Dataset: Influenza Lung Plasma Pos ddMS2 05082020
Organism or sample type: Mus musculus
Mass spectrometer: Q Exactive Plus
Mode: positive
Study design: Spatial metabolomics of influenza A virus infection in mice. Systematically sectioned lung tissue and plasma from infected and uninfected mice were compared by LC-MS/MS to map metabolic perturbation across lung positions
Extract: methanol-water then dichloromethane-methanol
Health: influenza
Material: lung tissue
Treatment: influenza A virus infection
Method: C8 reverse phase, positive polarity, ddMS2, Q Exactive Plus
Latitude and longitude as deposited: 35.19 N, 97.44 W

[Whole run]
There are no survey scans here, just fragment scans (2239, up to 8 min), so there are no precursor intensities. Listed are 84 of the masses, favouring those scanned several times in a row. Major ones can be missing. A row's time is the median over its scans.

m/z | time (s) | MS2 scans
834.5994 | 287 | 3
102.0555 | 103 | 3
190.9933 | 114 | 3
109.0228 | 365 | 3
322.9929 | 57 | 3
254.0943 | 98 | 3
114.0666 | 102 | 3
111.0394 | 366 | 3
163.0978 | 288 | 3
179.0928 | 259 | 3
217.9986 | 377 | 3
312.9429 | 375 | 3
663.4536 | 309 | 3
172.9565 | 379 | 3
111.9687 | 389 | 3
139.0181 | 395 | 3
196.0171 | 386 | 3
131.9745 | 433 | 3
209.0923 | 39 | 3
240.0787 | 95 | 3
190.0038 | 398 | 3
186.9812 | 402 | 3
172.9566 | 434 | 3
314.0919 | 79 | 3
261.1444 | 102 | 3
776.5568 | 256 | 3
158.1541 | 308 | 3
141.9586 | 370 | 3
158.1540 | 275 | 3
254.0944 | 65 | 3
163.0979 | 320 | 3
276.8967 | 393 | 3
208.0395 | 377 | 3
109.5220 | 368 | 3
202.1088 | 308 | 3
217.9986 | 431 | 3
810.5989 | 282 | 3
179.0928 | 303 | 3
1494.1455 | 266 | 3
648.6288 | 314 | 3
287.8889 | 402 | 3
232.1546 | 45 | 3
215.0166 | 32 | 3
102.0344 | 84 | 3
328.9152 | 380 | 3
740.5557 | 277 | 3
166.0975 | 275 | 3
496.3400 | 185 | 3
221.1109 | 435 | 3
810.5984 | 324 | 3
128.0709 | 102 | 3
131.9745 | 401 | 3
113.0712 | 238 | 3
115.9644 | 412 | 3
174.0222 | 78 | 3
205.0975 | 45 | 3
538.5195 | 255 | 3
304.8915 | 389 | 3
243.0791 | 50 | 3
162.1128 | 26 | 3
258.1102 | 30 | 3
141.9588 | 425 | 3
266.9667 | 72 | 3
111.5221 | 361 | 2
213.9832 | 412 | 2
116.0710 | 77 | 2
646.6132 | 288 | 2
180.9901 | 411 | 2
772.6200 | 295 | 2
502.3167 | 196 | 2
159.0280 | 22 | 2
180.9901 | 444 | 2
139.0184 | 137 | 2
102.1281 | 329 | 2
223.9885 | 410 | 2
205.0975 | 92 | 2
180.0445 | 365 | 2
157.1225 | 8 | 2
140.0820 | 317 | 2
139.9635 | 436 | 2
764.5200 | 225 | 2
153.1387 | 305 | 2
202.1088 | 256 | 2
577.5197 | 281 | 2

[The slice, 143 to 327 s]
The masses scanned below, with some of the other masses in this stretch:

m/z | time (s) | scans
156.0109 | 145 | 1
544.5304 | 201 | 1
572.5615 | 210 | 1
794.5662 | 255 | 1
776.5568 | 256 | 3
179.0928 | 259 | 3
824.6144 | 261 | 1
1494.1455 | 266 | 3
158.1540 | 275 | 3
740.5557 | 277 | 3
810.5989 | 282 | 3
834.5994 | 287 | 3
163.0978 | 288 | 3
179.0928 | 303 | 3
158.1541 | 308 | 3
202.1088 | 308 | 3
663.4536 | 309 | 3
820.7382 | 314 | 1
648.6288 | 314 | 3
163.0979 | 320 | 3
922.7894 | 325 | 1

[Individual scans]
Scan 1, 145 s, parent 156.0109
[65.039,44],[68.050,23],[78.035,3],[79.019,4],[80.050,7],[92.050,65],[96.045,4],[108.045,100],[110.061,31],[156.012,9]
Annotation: [M+H-H2O]+ of C6H7NO3S: Sulfanilic acid, Nc1ccc(S(=O)(=O)O)cc1. Confidence 0.99.
Peak formulas, by exact mass:
- 156.012 = C6H6NO2S+ precursor
- 108.045 = C6H6NO+ loss of OS
- 92.050 = C6H6N+ loss of O2S
- 80.050 = C5H6N+ loss of CO2S
- 79.019 = C5H3O+ loss of CH3NOS
- 68.050 = C4H6N+ loss of C2O2S
- 65.039 = C5H5+ loss of CHNO2S
Structure candidates for C6H7NO3S [M+H-H2O]+, most likely first:
- Sulfanilic acid, Nc1ccc(S(=O)(=O)O)cc1, p=0.99
- none of these, p=0.01

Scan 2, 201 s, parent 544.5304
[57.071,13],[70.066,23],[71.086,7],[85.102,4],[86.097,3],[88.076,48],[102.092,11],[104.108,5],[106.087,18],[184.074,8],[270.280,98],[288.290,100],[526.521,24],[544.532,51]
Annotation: Level 4: C33H69NO4 | [M+H]+.
Peak formulas, by exact mass:
- 544.532 = C33H70NO4+ precursor
- 526.521 = C33H68NO3+ loss of H2O
- 288.290 = C17H38NO2+
- 270.280 = C17H36NO+
- 106.087 = C4H12NO2+
- 104.108 = C5H14NO+
- 102.092 = C5H12NO+
- 88.076 = C4H10NO+
- 71.086 = C5H11+
- 70.066 = C4H8N+
- 57.071 = C4H9+

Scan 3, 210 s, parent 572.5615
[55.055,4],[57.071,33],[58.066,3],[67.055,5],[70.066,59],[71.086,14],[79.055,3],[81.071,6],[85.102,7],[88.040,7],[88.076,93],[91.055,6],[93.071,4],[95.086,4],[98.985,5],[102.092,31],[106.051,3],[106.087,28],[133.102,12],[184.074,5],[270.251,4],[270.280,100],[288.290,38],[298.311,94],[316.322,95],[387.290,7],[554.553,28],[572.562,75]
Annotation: Ion formula C35H74NO4+; adduct and structure open. Confidence 0.96.
Peak formulas, by exact mass:
- 572.562 = C35H74NO4+ precursor
- 554.553 = C35H72NO3+ loss of H2O
- 316.322 = C19H42NO2+
- 298.311 = C19H40NO+
- 288.290 = C17H38NO2+
- 270.280 = C17H36NO+
- 133.102 = C10H13+
- 95.086 = C7H11+
- 91.055 = C7H7+
- 85.102 = C6H13+
- 81.071 = C6H9+
- 71.086 = C5H11+
- 67.055 = C5H7+
- 57.071 = C4H9+
- 55.055 = C4H7+

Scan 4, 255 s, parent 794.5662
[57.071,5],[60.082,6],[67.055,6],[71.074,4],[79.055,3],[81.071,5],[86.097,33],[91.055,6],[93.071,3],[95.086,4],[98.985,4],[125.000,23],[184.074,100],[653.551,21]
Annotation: Ion formula C45H81NO8P+; adduct and structure open. Confidence 0.95.
Peak formulas, by exact mass:
- 184.074 = C5H15NO4P+
- 125.000 = C2H6O4P+
- 98.985 = H4O4P+
- 91.055 = C7H7+
- 86.097 = C5H12N+
- 81.071 = C6H9+
- 67.055 = C5H7+
- 60.082 = C3H10N+
- 57.071 = C4H9+

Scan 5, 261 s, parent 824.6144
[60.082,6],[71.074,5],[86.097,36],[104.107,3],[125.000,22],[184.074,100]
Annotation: Likely formula C47H86NO8P ([M+H]+, ion C47H87NO8P+). Confidence 0.99.
Peak formulas, by exact mass:
- 184.074 = C5H15NO4P+
- 125.000 = C2H6O4P+
- 86.097 = C5H12N+
- 60.082 = C3H10N+

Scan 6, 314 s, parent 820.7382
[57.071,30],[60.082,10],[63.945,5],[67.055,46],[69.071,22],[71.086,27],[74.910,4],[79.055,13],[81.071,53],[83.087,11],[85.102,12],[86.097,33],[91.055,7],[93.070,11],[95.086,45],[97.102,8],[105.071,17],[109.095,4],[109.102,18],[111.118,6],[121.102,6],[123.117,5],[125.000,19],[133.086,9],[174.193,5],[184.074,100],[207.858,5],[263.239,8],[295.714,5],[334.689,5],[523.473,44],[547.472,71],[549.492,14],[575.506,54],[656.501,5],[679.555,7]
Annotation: Level 4: C51H98NO6+.
Peak formulas, by exact mass:
- 575.506 = C37H67O4+
- 549.492 = C35H65O4+
- 263.239 = C18H31O+
- 123.117 = C9H15+
- 121.102 = C9H13+
- 111.118 = C8H15+
- 109.102 = C8H13+
- 105.071 = C8H9+
- 97.102 = C7H13+
- 95.086 = C7H11+
- 93.070 = C7H9+
- 91.055 = C7H7+
- 86.097 = C5H12N+
- 85.102 = C6H13+
- 83.087 = C6H11+
- 81.071 = C6H9+
- 79.055 = C6H7+
- 71.086 = C5H11+
- 69.071 = C5H9+
- 67.055 = C5H7+
- 60.082 = C3H10N+
- 57.071 = C4H9+

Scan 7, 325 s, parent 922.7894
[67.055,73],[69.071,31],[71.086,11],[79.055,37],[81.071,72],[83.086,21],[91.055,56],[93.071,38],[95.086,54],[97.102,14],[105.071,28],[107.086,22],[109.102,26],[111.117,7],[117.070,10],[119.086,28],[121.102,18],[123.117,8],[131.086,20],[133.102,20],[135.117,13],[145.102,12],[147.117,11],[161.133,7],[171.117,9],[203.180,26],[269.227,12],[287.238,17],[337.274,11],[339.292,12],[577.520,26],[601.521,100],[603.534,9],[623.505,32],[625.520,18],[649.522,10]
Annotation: triacylglycerol; TG 56:7; C59H100O6; [M+NH4]+.
Peak formulas, by exact mass:
- 649.522 = C43H69O4+
- 625.520 = C41H69O4+
- 623.505 = C41H67O4+
- 601.521 = C39H69O4+
- 577.520 = C37H69O4+
- 339.292 = C21H39O3+
- 337.274 = C21H37O3+
- 287.238 = C20H31O+
- 269.227 = C20H29+
- 203.180 = C15H23+
- 171.117 = C13H15+
- 161.133 = C12H17+
- 147.117 = C11H15+
- 145.102 = C11H13+
- 135.117 = C10H15+
- 133.102 = C10H13+
- 131.086 = C10H11+
- 123.117 = C9H15+
- 121.102 = C9H13+
- 119.086 = C9H11+
- 117.070 = C9H9+
- 111.117 = C8H15+
- 109.102 = C8H13+
- 107.086 = C8H11+
- 105.071 = C8H9+
- 97.102 = C7H13+
- 95.086 = C7H11+
- 93.071 = C7H9+
- 91.055 = C7H7+
- 83.086 = C6H11+
- 81.071 = C6H9+
- 79.055 = C6H7+
- 71.086 = C5H11+
- 69.071 = C5H9+
- 67.055 = C5H7+

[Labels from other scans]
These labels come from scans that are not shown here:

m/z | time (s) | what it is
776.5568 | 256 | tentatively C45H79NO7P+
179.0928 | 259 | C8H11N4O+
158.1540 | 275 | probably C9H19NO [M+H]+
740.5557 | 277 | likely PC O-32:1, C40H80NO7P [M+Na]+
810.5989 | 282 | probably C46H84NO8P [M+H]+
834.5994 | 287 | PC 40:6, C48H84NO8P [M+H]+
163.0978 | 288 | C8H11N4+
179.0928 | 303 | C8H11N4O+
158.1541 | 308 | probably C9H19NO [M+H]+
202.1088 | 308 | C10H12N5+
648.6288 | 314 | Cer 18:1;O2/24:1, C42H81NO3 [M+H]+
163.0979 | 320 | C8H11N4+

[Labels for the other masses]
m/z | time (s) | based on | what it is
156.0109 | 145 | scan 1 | Sulfanilic acid, C6H7NO3S [M+H-H2O]+, usually a lab contaminant
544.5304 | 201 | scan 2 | probably C33H69NO4 [M+H]+
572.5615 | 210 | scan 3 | C35H74NO4+
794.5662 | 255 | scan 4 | C45H81NO8P+
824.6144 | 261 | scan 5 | probably C47H86NO8P [M+H]+
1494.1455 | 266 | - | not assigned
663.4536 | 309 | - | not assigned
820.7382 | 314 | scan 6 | C51H98NO6+
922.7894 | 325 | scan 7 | TG 56:7, C59H100O6 [M+NH4]+